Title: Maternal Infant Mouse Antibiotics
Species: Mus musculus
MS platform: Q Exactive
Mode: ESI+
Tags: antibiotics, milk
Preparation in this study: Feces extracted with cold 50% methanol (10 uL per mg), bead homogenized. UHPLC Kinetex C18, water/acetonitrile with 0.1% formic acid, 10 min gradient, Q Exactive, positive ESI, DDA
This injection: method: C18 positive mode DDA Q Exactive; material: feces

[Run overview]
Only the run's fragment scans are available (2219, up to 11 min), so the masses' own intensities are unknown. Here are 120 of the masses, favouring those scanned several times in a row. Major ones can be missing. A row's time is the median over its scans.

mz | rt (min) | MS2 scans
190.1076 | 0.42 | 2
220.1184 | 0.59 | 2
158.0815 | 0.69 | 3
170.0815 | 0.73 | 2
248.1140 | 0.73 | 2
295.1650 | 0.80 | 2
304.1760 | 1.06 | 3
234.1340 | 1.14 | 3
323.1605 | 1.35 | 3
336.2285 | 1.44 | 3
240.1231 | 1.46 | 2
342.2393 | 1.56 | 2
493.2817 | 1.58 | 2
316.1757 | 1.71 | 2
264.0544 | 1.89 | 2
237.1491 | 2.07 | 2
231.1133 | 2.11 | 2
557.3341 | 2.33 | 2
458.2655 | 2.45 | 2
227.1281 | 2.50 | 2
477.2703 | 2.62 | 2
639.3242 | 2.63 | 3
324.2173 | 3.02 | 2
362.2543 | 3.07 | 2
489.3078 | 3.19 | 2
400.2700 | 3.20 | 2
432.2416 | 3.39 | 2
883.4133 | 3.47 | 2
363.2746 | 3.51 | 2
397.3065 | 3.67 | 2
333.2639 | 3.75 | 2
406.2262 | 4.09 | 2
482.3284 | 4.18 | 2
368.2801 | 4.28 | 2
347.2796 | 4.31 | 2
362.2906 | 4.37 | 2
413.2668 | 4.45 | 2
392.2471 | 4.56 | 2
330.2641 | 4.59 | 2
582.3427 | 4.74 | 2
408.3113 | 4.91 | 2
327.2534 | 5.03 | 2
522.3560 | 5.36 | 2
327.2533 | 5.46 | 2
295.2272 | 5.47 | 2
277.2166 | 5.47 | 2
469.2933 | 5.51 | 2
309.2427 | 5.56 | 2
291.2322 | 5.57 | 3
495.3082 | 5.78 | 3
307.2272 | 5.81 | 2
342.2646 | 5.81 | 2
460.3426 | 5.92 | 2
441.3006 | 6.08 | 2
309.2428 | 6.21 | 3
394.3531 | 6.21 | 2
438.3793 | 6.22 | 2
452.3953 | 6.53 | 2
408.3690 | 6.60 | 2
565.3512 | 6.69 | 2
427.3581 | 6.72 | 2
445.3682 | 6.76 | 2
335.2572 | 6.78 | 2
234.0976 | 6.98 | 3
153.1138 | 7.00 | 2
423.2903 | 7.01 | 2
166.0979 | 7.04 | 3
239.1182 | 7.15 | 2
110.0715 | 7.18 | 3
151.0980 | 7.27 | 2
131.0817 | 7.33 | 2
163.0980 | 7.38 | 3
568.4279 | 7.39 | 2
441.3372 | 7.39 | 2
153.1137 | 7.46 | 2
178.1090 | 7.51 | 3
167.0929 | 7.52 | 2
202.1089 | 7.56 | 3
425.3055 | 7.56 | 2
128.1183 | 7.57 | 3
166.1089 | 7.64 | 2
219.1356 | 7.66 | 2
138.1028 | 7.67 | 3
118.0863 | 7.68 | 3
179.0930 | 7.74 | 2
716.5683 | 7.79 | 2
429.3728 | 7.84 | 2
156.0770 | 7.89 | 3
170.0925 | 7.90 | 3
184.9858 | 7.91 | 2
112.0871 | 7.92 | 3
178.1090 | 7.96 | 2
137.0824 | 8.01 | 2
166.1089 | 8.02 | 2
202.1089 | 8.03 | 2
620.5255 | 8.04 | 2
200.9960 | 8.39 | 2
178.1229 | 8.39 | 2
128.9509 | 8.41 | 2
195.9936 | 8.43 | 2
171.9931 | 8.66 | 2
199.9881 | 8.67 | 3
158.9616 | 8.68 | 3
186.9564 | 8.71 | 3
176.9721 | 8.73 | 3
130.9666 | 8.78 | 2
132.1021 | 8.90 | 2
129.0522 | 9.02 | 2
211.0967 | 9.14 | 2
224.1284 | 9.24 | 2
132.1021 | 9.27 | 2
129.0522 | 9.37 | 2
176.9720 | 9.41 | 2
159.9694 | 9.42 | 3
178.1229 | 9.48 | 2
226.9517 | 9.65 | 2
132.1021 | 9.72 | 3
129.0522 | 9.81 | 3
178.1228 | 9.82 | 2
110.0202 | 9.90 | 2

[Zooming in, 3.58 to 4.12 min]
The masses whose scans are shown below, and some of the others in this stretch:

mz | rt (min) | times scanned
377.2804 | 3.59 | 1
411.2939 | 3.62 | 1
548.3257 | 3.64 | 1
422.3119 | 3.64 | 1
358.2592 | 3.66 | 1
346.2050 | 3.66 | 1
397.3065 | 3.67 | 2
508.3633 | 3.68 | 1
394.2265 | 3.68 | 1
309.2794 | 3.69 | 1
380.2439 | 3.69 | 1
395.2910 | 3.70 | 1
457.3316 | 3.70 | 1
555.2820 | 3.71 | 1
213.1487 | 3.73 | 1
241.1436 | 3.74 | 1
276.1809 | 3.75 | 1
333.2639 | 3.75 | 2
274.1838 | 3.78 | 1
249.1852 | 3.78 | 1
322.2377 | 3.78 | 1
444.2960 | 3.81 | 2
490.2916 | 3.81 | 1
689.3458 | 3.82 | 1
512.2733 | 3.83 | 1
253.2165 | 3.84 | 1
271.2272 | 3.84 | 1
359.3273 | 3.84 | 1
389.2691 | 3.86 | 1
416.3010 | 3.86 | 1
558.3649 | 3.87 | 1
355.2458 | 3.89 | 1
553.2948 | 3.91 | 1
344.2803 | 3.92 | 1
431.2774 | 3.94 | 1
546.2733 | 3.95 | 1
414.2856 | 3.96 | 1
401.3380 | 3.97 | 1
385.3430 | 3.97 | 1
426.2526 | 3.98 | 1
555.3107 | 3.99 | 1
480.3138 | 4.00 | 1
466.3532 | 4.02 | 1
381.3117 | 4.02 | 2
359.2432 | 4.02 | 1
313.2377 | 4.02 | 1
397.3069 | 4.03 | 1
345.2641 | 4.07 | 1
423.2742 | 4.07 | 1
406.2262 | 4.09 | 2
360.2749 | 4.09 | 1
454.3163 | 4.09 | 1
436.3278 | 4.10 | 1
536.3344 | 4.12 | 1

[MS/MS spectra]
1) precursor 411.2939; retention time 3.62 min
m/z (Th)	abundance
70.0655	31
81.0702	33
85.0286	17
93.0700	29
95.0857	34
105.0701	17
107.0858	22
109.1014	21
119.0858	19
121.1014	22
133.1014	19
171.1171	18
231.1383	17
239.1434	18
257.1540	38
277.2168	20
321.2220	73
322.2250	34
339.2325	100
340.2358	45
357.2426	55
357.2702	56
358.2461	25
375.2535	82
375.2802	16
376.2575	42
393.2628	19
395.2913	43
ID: Best ion formula, uncertain: C23H40NO5+. What was isolated is the M+1 isotope of that ion. (p = 0.63)

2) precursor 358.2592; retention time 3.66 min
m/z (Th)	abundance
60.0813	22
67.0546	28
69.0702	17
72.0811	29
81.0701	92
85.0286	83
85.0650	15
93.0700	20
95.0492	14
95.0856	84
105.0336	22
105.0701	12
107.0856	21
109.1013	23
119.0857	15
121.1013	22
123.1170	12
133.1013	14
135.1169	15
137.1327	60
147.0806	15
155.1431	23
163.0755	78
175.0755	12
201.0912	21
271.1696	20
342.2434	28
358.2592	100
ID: CAR 12:1;O, C19H35NO5, [M+H]+; acylcarnitine by its class-specific fragments.
Assigned peaks:
m/z 60.0813 C3H10N+
m/z 67.0546 C5H7+
m/z 69.0702 C5H9+
m/z 72.0811 C4H10N+
m/z 81.0701 C6H9+
m/z 85.0286 C4H5O2+
m/z 85.0650 C5H9O+
m/z 93.0700 C7H9+
m/z 95.0492 C6H7O+
m/z 95.0856 C7H11+
m/z 105.0336 C7H5O+
m/z 105.0701 C8H9+
m/z 107.0856 C8H11+
m/z 109.1013 C8H13+
m/z 119.0857 C9H11+
m/z 123.1170 C9H15+
m/z 133.1013 C10H13+
m/z 135.1169 C10H15+
m/z 137.1327 C10H17+
m/z 147.0806 C10H11O+
m/z 155.1431 C10H19O+
m/z 163.0755 C10H11O2+
m/z 175.0755 C11H11O2+
m/z 358.2592 precursor

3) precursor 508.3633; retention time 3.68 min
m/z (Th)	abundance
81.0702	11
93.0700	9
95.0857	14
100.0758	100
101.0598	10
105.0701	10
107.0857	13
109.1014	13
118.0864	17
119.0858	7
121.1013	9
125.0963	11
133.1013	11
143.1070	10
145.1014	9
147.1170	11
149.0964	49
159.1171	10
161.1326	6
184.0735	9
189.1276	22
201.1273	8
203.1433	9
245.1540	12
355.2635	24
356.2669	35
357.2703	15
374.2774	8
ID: Best ion formula, uncertain: C29H50NO6+. (p = 0.79).
Assigned peaks:
m/z 81.0702 C6H9+
m/z 93.0700 C7H9+
m/z 95.0857 C7H11+
m/z 100.0758 C5H10NO+
m/z 101.0598 C5H9O2+
m/z 105.0701 C8H9+
m/z 107.0857 C8H11+
m/z 109.1014 C8H13+
m/z 118.0864 C5H12NO2+
m/z 119.0858 C9H11+
m/z 125.0963 C8H13O+
m/z 133.1013 C10H13+
m/z 143.1070 C8H15O2+
m/z 145.1014 C11H13+
m/z 147.1170 C11H15+
m/z 149.0964 C10H13O+
m/z 159.1171 C12H15+
m/z 161.1326 C12H17+
m/z 189.1276 C13H17O+
m/z 201.1273 C14H17O+
m/z 203.1433 C14H19O+
m/z 245.1540 C16H21O2+

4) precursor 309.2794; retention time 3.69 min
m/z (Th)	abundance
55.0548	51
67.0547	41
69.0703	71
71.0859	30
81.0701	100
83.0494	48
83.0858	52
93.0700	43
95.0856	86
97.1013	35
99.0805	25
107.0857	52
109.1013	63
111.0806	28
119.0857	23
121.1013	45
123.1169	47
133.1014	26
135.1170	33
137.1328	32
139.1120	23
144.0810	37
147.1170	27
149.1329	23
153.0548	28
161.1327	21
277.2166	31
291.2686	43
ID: Ion formula C20H37O2+; adduct and structure open. (p = 1.00).
Assigned peaks:
m/z 55.0548 C4H7+
m/z 67.0547 C5H7+
m/z 69.0703 C5H9+
m/z 71.0859 C5H11+
m/z 81.0701 C6H9+
m/z 83.0494 C5H7O+
m/z 83.0858 C6H11+
m/z 93.0700 C7H9+
m/z 95.0856 C7H11+
m/z 97.1013 C7H13+
m/z 99.0805 C6H11O+
m/z 107.0857 C8H11+
m/z 109.1013 C8H13+
m/z 111.0806 C7H11O+ (C13H26O lost)
m/z 119.0857 C9H11+
m/z 123.1169 C9H15+ (C11H22O2 lost)
m/z 133.1014 C10H13+
m/z 135.1170 C10H15+ (C10H22O2 lost)
m/z 137.1328 C10H17+ (C10H20O2 lost)
m/z 139.1120 C9H15O+ (C11H22O lost)
m/z 147.1170 C11H15+
m/z 149.1329 C11H17+ (C9H20O2 lost)
m/z 161.1327 C12H17+
m/z 291.2686 C20H35O+ (H2O lost)

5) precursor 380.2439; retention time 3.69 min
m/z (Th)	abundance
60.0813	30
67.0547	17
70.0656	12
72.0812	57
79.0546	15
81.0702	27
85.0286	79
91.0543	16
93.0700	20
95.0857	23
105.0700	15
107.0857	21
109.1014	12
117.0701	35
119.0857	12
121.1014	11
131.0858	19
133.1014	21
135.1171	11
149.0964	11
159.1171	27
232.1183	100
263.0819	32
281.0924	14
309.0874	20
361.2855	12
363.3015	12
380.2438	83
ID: CAR 14:4;O, C21H33NO5, [M+H]+; acylcarnitine by its class-specific fragments.
Assigned peaks:
m/z 60.0813 C3H10N+
m/z 67.0547 C5H7+
m/z 70.0656 C4H8N+
m/z 72.0812 C4H10N+
m/z 79.0546 C6H7+
m/z 81.0702 C6H9+
m/z 85.0286 C4H5O2+
m/z 91.0543 C7H7+
m/z 93.0700 C7H9+
m/z 95.0857 C7H11+
m/z 105.0700 C8H9+
m/z 107.0857 C8H11+
m/z 109.1014 C8H13+
m/z 117.0701 C9H9+
m/z 119.0857 C9H11+
m/z 131.0858 C10H11+
m/z 133.1014 C10H13+
m/z 135.1171 C10H15+
m/z 149.0964 C10H13O+
m/z 159.1171 C12H15+
m/z 232.1183 C10H18NO5+ (C11H16 lost)
m/z 380.2438 precursor

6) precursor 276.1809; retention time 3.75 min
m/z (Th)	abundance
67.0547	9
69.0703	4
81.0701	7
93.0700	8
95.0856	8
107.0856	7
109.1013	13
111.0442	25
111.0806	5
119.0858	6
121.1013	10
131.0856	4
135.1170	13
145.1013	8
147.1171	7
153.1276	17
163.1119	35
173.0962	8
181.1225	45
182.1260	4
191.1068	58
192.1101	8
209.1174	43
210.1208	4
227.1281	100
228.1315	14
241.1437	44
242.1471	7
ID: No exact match. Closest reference: 4-Oxododecanedioic acid, O=C(O)CCCCCCCC(=O)CCC(=O)O ([M+NH4]+ 262.1649), shifted by +14.0157 (+CH2). That gives C13H22O5 ([M+NH4]+). Likely change: one more CH2 (methylated form or homolog). Treat the relationship as a lead only.
Assigned peaks:
m/z 93.0700 C7H9+
m/z 95.0856 C7H11+ (C6H15NO5 lost)
m/z 107.0856 C8H11+
m/z 109.1013 C8H13+ (C5H13NO5 lost)
m/z 111.0442 C6H7O2+
m/z 111.0806 C7H11O+ (C6H15NO4 lost)
m/z 119.0858 C9H11+
m/z 131.0856 C10H11+
m/z 135.1170 C10H15+
m/z 145.1013 C11H13+
m/z 147.1171 C11H15+
m/z 153.1276 C10H17O+ (C3H9NO4 lost)
m/z 163.1119 C11H15O+
m/z 173.0962 C12H13O+
m/z 181.1225 C11H17O2+
m/z 191.1068 C12H15O2+
m/z 209.1174 C12H17O3+
m/z 227.1281 C12H19O4+
m/z 241.1437 C13H21O4+ (H2O + NH3 lost)

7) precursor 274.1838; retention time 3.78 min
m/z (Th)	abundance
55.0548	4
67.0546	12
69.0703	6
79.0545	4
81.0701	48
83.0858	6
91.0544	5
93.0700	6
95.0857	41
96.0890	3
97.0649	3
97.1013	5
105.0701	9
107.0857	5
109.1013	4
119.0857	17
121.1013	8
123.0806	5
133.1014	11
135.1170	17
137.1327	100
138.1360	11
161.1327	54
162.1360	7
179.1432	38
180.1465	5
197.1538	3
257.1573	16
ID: Best ion formula, uncertain: C14H28NO2S+. (p = 0.71).
Assigned peaks:
m/z 55.0548 C4H7+
m/z 67.0546 C5H7+
m/z 69.0703 C5H9+
m/z 81.0701 C6H9+ (C8H19NO2S lost)
m/z 83.0858 C6H11+ (C8H17NO2S lost)
m/z 91.0544 C7H7+
m/z 93.0700 C7H9+
m/z 95.0857 C7H11+ (C7H17NO2S lost)
m/z 97.1013 C7H13+ (C7H15NO2S lost)
m/z 105.0701 C8H9+
m/z 107.0857 C8H11+
m/z 119.0857 C9H11+
m/z 123.0806 C8H11O+
m/z 133.1014 C10H13+
m/z 135.1170 C10H15+
m/z 137.1327 C10H17+ (C4H11NO2S lost)
m/z 161.1327 C12H17+
m/z 179.1432 C12H19O+
m/z 257.1573 C14H25O2S+ (NH3 lost)

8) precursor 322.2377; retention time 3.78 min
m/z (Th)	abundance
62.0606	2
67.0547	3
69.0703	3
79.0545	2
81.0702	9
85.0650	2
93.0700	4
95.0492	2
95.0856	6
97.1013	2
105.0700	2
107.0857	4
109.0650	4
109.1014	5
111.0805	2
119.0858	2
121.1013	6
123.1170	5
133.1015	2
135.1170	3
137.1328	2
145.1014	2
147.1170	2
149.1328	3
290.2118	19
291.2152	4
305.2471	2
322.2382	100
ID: Ion formula C19H32NO3+; adduct and structure open. (p = 0.97).
Assigned peaks:
m/z 62.0606 C2H8NO+
m/z 67.0547 C5H7+
m/z 69.0703 C5H9+
m/z 79.0545 C6H7+
m/z 81.0702 C6H9+
m/z 85.0650 C5H9O+
m/z 93.0700 C7H9+
m/z 95.0492 C6H7O+
m/z 95.0856 C7H11+
m/z 97.1013 C7H13+
m/z 105.0700 C8H9+
m/z 107.0857 C8H11+
m/z 109.0650 C7H9O+
m/z 109.1014 C8H13+
m/z 111.0805 C7H11O+
m/z 119.0858 C9H11+
m/z 123.1170 C9H15+ (C10H17NO3 lost)
m/z 133.1015 C10H13+ (C9H19NO3 lost)
m/z 135.1170 C10H15+ (C9H17NO3 lost)
m/z 137.1328 C10H17+ (C9H15NO3 lost)
m/z 145.1014 C11H13+ (C8H19NO3 lost)
m/z 147.1170 C11H15+ (C8H17NO3 lost)
m/z 149.1328 C11H17+ (C8H15NO3 lost)
m/z 290.2118 C18H28NO2+ (CH4O lost)
m/z 322.2382 precursor

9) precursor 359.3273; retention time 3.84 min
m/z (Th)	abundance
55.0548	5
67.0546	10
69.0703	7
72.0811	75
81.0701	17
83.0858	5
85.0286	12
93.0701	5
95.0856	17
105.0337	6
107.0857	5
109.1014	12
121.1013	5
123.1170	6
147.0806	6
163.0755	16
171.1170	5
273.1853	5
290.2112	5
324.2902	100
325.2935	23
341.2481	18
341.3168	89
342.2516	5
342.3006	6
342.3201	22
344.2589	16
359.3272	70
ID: Ion C20H43N2O3+, likely [M+H]+ of C20H42N2O3; structure open. (p = 0.96).
Structure candidates for C20H42N2O3 [M+H]+, most likely first:
NCCCCNC(=O)CCCCCCCCC(O)CCCCCCO (in silico) 0.09
NCCCCNC(=O)CCCCCCCC(O)CCCCCCCO (in silico) 0.07
not listed 0.84
Assigned peaks:
m/z 55.0548 C4H7+
m/z 67.0546 C5H7+
m/z 69.0703 C5H9+
m/z 72.0811 C4H10N+
m/z 81.0701 C6H9+
m/z 83.0858 C6H11+
m/z 85.0286 C4H5O2+
m/z 93.0701 C7H9+
m/z 95.0856 C7H11+
m/z 105.0337 C7H5O+
m/z 107.0857 C8H11+
m/z 109.1014 C8H13+
m/z 123.1170 C9H15+
m/z 147.0806 C10H11O+
m/z 171.1170 C13H15+
m/z 324.2902 C20H38NO2+ (H2O + NH3 lost)
m/z 341.3168 C20H41N2O2+ (H2O lost)
m/z 342.3006 C20H40NO3+ (NH3 lost)
m/z 359.3272 precursor

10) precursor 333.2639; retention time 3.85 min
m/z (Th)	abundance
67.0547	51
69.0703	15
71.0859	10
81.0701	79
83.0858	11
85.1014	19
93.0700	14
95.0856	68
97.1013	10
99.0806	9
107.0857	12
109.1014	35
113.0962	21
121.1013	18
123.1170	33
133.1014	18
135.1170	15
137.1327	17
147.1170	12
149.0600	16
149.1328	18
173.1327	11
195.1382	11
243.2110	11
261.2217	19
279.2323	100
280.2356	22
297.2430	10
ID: Ion C18H37O5+, likely [M+H]+ of C18H36O5; structure open. (p = 0.99). Class: Fatty Acyls.
Structure candidates for C18H36O5 [M+H]+, most likely first:
CCCCCC(O)C(O)CC(O)CCCCCCCCC(=O)O (in silico) 0.05
9,10,13-trihydroxystearic acid, CCCCCC(O)CCC(O)C(O)CCCCCCCC(=O)O 0.04
9,12,13-trihydroxyoctadecanoic acid, CCCCCC(O)C(O)CCC(O)CCCCCCCC(=O)O (in silico) 0.03
not listed 0.88
Assigned peaks:
m/z 67.0547 C5H7+
m/z 69.0703 C5H9+
m/z 71.0859 C5H11+
m/z 81.0701 C6H9+
m/z 83.0858 C6H11+
m/z 85.1014 C6H13+
m/z 93.0700 C7H9+
m/z 95.0856 C7H11+
m/z 97.1013 C7H13+
m/z 99.0806 C6H11O+
m/z 107.0857 C8H11+
m/z 109.1014 C8H13+
m/z 113.0962 C7H13O+
m/z 123.1170 C9H15+
m/z 133.1014 C10H13+
m/z 135.1170 C10H15+
m/z 137.1327 C10H17+
m/z 147.1170 C11H15+
m/z 149.1328 C11H17+
m/z 173.1327 C13H17+
m/z 243.2110 C18H27+
m/z 261.2217 C18H29O+
m/z 279.2323 C18H31O2+ (3 H2O lost)
m/z 297.2430 C18H33O3+ (2 H2O lost)

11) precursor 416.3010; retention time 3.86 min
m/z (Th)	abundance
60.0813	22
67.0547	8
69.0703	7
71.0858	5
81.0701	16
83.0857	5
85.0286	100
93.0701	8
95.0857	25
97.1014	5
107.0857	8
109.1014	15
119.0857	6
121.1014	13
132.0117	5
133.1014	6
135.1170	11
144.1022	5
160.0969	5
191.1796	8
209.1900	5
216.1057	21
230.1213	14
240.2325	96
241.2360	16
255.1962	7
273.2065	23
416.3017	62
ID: CAR 15:1;O2, C22H41NO6, [M+H]+; acylcarnitine by its class-specific fragments.
Assigned peaks:
m/z 60.0813 C3H10N+
m/z 67.0547 C5H7+
m/z 69.0703 C5H9+
m/z 71.0858 C5H11+
m/z 81.0701 C6H9+
m/z 83.0857 C6H11+
m/z 85.0286 C4H5O2+
m/z 93.0701 C7H9+
m/z 95.0857 C7H11+
m/z 97.1014 C7H13+
m/z 107.0857 C8H11+
m/z 109.1014 C8H13+
m/z 119.0857 C9H11+
m/z 133.1014 C10H13+
m/z 135.1170 C10H15+
m/z 144.1022 C7H14NO2+
m/z 160.0969 C7H14NO3+
m/z 191.1796 C14H23+
m/z 209.1900 C14H25O+
m/z 240.2325 C15H30NO+ (C7H12O5 lost)
m/z 255.1962 C15H27O3+ (C7H15NO3 lost)
m/z 273.2065 C15H29O4+ (C7H13NO2 lost)
m/z 416.3017 precursor

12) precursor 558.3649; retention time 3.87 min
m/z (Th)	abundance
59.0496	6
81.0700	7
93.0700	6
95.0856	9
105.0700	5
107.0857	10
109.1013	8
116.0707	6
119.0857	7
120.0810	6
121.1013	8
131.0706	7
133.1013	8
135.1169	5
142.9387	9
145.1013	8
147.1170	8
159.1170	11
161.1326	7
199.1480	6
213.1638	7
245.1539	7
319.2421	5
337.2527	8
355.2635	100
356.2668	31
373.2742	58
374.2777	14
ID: Ion C29H52NO9+, likely [M+NH4]+ of C29H48O9; structure open. Much of the strong signal is not assigned to this ion.

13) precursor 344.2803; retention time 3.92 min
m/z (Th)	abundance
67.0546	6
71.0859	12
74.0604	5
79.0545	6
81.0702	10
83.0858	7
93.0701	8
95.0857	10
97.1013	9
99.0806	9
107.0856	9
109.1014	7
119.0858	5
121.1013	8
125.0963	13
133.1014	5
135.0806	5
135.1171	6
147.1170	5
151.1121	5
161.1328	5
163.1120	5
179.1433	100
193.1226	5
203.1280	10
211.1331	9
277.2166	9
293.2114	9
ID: Ion C19H38NO4+, likely [M+NH4]+ of C19H34O4; structure open. (p = 0.82).
Assigned peaks:
m/z 67.0546 C5H7+
m/z 71.0859 C5H11+
m/z 79.0545 C6H7+
m/z 81.0702 C6H9+
m/z 83.0858 C6H11+
m/z 93.0701 C7H9+
m/z 95.0857 C7H11+
m/z 97.1013 C7H13+
m/z 99.0806 C6H11O+
m/z 107.0856 C8H11+
m/z 109.1014 C8H13+
m/z 119.0858 C9H11+
m/z 125.0963 C8H13O+
m/z 133.1014 C10H13+
m/z 135.0806 C9H11O+
m/z 135.1171 C10H15+
m/z 147.1170 C11H15+
m/z 151.1121 C10H15O+
m/z 161.1328 C12H17+
m/z 163.1120 C11H15O+
m/z 179.1433 C12H19O+
m/z 203.1280 C10H19O4+ (C9H19N lost)
m/z 277.2166 C18H29O2+

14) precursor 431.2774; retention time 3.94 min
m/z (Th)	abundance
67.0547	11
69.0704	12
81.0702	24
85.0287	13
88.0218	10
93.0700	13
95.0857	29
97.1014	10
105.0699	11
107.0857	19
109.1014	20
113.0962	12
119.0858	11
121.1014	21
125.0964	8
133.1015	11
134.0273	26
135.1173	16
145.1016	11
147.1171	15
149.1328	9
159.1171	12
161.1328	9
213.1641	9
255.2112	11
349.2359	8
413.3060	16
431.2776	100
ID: Ion C24H40NaO5+, likely [M+Na]+ of C24H40O5; structure open. (p = 0.93). Class: Steroids and steroid derivatives.
Assigned peaks:
m/z 67.0547 C5H7+
m/z 69.0704 C5H9+
m/z 81.0702 C6H9+
m/z 85.0287 C4H5O2+
m/z 93.0700 C7H9+
m/z 95.0857 C7H11+
m/z 97.1014 C7H13+
m/z 105.0699 C8H9+
m/z 107.0857 C8H11+
m/z 109.1014 C8H13+
m/z 113.0962 C7H13O+
m/z 119.0858 C9H11+
m/z 125.0964 C8H13O+
m/z 133.1015 C10H13+
m/z 135.1173 C10H15+
m/z 145.1016 C11H13+
m/z 147.1171 C11H15+
m/z 149.1328 C11H17+
m/z 159.1171 C12H15+
m/z 161.1328 C12H17+
m/z 213.1641 C16H21+
m/z 255.2112 C19H27+
m/z 349.2359 C19H34NaO4+ (C5H6O lost)
m/z 431.2776 precursor

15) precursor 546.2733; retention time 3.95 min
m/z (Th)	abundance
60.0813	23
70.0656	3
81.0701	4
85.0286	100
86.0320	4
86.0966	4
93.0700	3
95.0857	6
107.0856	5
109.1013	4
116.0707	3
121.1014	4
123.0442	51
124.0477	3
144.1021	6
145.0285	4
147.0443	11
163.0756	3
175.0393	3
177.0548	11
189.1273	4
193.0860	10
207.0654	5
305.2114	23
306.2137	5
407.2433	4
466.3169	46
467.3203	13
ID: Ion C26H44NO9S+, likely [M+H]+ of C26H43NO9S; structure open. (p = 0.93).
Structure candidates for C26H43NO9S [M+H]+, most likely first:
C[N+](C)(C)CC(CC(=O)[O-])OC(=O)CCCCCCCCCCCCc1cc(O)cc(OS(=O)(=O)O)c1 (in silico) 0.22
not listed 0.78
Assigned peaks:
m/z 60.0813 C3H10N+
m/z 81.0701 C6H9+
m/z 85.0286 C4H5O2+
m/z 86.0966 C5H12N+
m/z 95.0857 C7H11+
m/z 107.0856 C8H11+
m/z 109.1013 C8H13+
m/z 123.0442 C7H7O2+
m/z 144.1021 C7H14NO2+
m/z 147.0443 C9H7O2+
m/z 177.0548 C10H9O3+
m/z 189.1273 C13H17O+
m/z 193.0860 C11H13O3+
m/z 207.0654 C11H11O4+
m/z 305.2114 C19H29O3+
m/z 466.3169 C26H44NO6+ (SO3 lost)

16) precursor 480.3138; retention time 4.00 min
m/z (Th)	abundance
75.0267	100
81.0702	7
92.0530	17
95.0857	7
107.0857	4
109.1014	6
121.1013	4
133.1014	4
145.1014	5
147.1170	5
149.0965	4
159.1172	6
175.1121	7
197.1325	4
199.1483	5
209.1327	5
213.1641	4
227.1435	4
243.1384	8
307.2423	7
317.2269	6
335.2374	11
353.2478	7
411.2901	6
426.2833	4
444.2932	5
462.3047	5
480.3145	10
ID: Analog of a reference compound (CSCCNC1CCC2(C)C(C1)CC(O)C1C2CC(O)C2(C)C(C(C)CCC(=O)O)CCC12); mass difference -2.0157, -H2. That gives C27H45NO4S ([M+H]+). Likely change: two fewer hydrogens (one more ring or double bond). The scaffold is a hypothesis.
Assigned peaks:
m/z 75.0267 C3H7S+
m/z 81.0702 C6H9+
m/z 92.0530 C3H10NS+
m/z 95.0857 C7H11+
m/z 107.0857 C8H11+
m/z 109.1014 C8H13+
m/z 133.1014 C10H13+
m/z 145.1014 C11H13+
m/z 147.1170 C11H15+
m/z 159.1172 C12H15+
m/z 197.1325 C15H17+
m/z 199.1483 C15H19+
m/z 209.1327 C16H17+
m/z 213.1641 C16H21+
m/z 227.1435 C16H19O+
m/z 243.1384 C16H19O2+
m/z 317.2269 C24H29+
m/z 335.2374 C24H31O+
m/z 353.2478 C24H33O2+
m/z 444.2932 C27H42NO2S+ (2 H2O lost)
m/z 462.3047 C27H44NO3S+ (H2O lost)
m/z 480.3145 precursor

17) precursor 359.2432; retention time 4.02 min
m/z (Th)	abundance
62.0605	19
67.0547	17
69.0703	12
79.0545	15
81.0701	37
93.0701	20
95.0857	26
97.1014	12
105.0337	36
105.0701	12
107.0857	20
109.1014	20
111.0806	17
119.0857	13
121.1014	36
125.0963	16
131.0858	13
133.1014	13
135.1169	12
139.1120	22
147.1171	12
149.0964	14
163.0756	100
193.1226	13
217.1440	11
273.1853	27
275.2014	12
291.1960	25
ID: Ion C19H35O6+, likely [M+H]+ of C19H34O6; structure open. (p = 0.98). Class: Fatty Acyls.
Assigned peaks:
m/z 67.0547 C5H7+
m/z 69.0703 C5H9+
m/z 79.0545 C6H7+
m/z 81.0701 C6H9+
m/z 93.0701 C7H9+
m/z 95.0857 C7H11+
m/z 97.1014 C7H13+
m/z 105.0337 C7H5O+
m/z 105.0701 C8H9+
m/z 107.0857 C8H11+
m/z 109.1014 C8H13+
m/z 111.0806 C7H11O+
m/z 119.0857 C9H11+
m/z 125.0963 C8H13O+
m/z 131.0858 C10H11+
m/z 133.1014 C10H13+
m/z 135.1169 C10H15+
m/z 139.1120 C9H15O+
m/z 147.1171 C11H15+
m/z 149.0964 C10H13O+
m/z 163.0756 C10H11O2+
m/z 193.1226 C12H17O2+
m/z 217.1440 C11H21O4+ (C8H14O2 lost)
m/z 273.1853 C18H25O2+
m/z 275.2014 C18H27O2+
m/z 291.1960 C18H27O3+

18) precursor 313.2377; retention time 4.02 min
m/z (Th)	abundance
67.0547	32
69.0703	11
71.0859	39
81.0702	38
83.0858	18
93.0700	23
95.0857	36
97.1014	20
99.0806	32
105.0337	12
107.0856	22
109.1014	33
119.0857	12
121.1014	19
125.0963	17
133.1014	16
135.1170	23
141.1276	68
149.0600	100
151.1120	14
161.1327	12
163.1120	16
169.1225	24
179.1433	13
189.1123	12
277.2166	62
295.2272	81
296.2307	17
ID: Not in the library, but it fragments like FA 18:2;O offset by +15.9949 = +O. That gives C18H32O4 ([M+H]+). The link is tentative.
Assigned peaks:
m/z 67.0547 C5H7+
m/z 69.0703 C5H9+
m/z 71.0859 C5H11+
m/z 81.0702 C6H9+
m/z 83.0858 C6H11+
m/z 93.0700 C7H9+
m/z 95.0857 C7H11+
m/z 97.1014 C7H13+
m/z 99.0806 C6H11O+
m/z 107.0856 C8H11+
m/z 109.1014 C8H13+
m/z 119.0857 C9H11+
m/z 125.0963 C8H13O+ (C10H20O3 lost)
m/z 133.1014 C10H13+
m/z 135.1170 C10H15+ (C8H18O4 lost)
m/z 151.1120 C10H15O+ (C8H18O3 lost)
m/z 161.1327 C12H17+
m/z 163.1120 C11H15O+
m/z 169.1225 C10H17O2+ (C8H16O2 lost)
m/z 179.1433 C12H19O+ (C6H14O3 lost)
m/z 277.2166 C18H29O2+ (2 H2O lost)
m/z 295.2272 C18H31O3+ (H2O lost)

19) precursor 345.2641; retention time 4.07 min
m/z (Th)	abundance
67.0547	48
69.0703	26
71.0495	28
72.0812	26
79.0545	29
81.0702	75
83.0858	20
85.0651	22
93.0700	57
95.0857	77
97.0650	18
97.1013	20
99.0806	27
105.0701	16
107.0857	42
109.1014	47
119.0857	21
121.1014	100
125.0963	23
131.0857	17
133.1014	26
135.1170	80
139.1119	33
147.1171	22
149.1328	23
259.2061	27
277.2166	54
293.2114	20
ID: Ion C19H37O5+, likely [M+H]+ of C19H36O5; structure open. (p = 0.99). Class: Fatty Acyls.
Assigned peaks:
m/z 67.0547 C5H7+
m/z 69.0703 C5H9+
m/z 71.0495 C4H7O+
m/z 79.0545 C6H7+
m/z 81.0702 C6H9+
m/z 83.0858 C6H11+
m/z 85.0651 C5H9O+
m/z 93.0700 C7H9+
m/z 95.0857 C7H11+
m/z 97.0650 C6H9O+
m/z 97.1013 C7H13+
m/z 99.0806 C6H11O+
m/z 105.0701 C8H9+
m/z 107.0857 C8H11+
m/z 109.1014 C8H13+
m/z 119.0857 C9H11+
m/z 125.0963 C8H13O+
m/z 131.0857 C10H11+
m/z 133.1014 C10H13+
m/z 135.1170 C10H15+
m/z 139.1119 C9H15O+
m/z 147.1171 C11H15+
m/z 149.1328 C11H17+
m/z 259.2061 C18H27O+
m/z 277.2166 C18H29O2+
m/z 293.2114 C18H29O3+

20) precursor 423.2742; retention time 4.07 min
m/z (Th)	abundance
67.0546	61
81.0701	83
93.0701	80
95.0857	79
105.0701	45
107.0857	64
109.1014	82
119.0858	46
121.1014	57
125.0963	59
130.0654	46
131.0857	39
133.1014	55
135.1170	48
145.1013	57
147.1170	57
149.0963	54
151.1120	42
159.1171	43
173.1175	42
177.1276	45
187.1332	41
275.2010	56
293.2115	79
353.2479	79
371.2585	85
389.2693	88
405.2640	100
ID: Best ion formula, uncertain: C24H39O6+. (p = 0.77).
Assigned peaks:
m/z 67.0546 C5H7+
m/z 81.0701 C6H9+
m/z 93.0701 C7H9+
m/z 95.0857 C7H11+
m/z 105.0701 C8H9+
m/z 107.0857 C8H11+
m/z 109.1014 C8H13+
m/z 119.0858 C9H11+
m/z 125.0963 C8H13O+
m/z 131.0857 C10H11+
m/z 133.1014 C10H13+
m/z 135.1170 C10H15+
m/z 145.1013 C11H13+
m/z 147.1170 C11H15+
m/z 149.0963 C10H13O+
m/z 151.1120 C10H15O+
m/z 159.1171 C12H15+
m/z 173.1175 C9H17O3+
m/z 177.1276 C12H17O+
m/z 187.1332 C10H19O3+
m/z 275.2010 C18H27O2+ (C6H12O4 lost)
m/z 293.2115 C18H29O3+ (C6H10O3 lost)
m/z 405.2640 C24H37O5+ (H2O lost)

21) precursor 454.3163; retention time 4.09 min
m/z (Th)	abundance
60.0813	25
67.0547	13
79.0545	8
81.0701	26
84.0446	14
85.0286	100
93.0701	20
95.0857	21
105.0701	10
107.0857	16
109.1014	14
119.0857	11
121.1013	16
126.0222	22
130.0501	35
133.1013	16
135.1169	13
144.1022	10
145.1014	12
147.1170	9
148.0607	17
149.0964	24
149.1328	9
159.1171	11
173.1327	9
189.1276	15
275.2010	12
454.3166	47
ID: acylcarnitine; CAR 18:3;O2; C25H43NO6; [M+H]+.
Assigned peaks:
m/z 60.0813 C3H10N+
m/z 67.0547 C5H7+
m/z 79.0545 C6H7+
m/z 81.0701 C6H9+
m/z 84.0446 C4H6NO+
m/z 85.0286 C4H5O2+
m/z 93.0701 C7H9+
m/z 95.0857 C7H11+
m/z 105.0701 C8H9+
m/z 107.0857 C8H11+
m/z 109.1014 C8H13+
m/z 119.0857 C9H11+
m/z 130.0501 C5H8NO3+
m/z 133.1013 C10H13+
m/z 135.1169 C10H15+
m/z 144.1022 C7H14NO2+
m/z 145.1014 C11H13+
m/z 147.1170 C11H15+
m/z 148.0607 C5H10NO4+
m/z 149.0964 C10H13O+
m/z 149.1328 C11H17+
m/z 159.1171 C12H15+
m/z 173.1327 C13H17+
m/z 189.1276 C13H17O+
m/z 275.2010 C18H27O2+ (C7H17NO4 lost)
m/z 454.3166 precursor

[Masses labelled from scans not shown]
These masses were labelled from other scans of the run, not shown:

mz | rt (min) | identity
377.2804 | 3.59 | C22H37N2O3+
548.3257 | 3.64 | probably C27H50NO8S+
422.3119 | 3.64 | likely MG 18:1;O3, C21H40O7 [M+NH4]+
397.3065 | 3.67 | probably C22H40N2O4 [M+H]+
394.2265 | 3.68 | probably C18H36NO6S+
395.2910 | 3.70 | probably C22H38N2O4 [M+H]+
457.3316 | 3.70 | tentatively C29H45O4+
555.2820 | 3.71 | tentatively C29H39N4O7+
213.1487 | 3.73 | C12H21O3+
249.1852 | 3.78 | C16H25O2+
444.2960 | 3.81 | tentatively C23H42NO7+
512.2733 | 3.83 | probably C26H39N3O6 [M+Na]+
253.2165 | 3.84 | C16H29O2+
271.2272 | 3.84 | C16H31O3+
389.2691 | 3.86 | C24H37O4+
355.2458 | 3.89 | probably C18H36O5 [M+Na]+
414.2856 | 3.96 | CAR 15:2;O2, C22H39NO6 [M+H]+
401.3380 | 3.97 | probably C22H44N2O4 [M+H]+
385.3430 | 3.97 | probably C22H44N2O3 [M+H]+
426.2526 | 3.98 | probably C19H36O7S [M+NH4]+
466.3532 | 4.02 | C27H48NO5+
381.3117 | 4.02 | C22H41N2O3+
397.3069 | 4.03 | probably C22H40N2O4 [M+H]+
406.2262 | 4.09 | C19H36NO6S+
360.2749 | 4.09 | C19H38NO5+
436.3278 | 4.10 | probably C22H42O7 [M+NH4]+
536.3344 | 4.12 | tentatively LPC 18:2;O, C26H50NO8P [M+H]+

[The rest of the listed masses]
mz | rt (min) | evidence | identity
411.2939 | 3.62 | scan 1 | perhaps an isotope peak of C23H40NO5+
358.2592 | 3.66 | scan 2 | CAR 12:1;O, C19H35NO5 [M+H]+
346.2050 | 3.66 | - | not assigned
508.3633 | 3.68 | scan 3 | tentatively C29H50NO6+
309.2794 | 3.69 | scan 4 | C20H37O2+
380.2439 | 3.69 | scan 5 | CAR 14:4;O, C21H33NO5 [M+H]+
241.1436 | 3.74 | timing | probably [M+H-H2O]+ of the molecule that gives 276.1809 (C13H22O5)
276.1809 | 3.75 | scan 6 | probably C13H22O5 [M+NH4]+
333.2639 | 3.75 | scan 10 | probably C18H36O5 [M+H]+
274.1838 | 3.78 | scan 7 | tentatively C14H28NO2S+
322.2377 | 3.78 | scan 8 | C19H32NO3+
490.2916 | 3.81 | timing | probably [M+H]+ of the molecule that gives 512.2733 (C26H39N3O6)
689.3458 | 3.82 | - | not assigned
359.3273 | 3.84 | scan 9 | probably C20H42N2O3 [M+H]+
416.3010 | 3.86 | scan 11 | CAR 15:1;O2, C22H41NO6 [M+H]+
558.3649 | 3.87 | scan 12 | probably C29H48O9 [M+NH4]+ (the spectrum may be mixed)
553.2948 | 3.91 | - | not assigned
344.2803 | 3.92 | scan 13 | probably C19H34O4 [M+NH4]+
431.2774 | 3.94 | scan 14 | probably C24H40O5 [M+Na]+
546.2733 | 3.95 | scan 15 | probably C26H43NO9S [M+H]+
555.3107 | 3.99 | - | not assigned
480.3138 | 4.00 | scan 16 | probably C27H45NO4S [M+H]+
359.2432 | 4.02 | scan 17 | probably C19H34O6 [M+H]+
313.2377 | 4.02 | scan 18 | probably C18H32O4 [M+H]+
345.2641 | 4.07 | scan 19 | probably C19H36O5 [M+H]+
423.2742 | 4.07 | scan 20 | tentatively C24H39O6+
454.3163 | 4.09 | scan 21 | CAR 18:3;O2, C25H43NO6 [M+H]+

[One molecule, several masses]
- At 3.75 min, 2 masses probably come from one molecule, C13H22O5: 276.1809 [M+NH4]+ and 241.1436 [M+H-H2O]+.
- At 3.83 min, 2 masses probably come from one molecule, C26H39N3O6: 512.2733 [M+Na]+ and 490.2916 [M+H]+.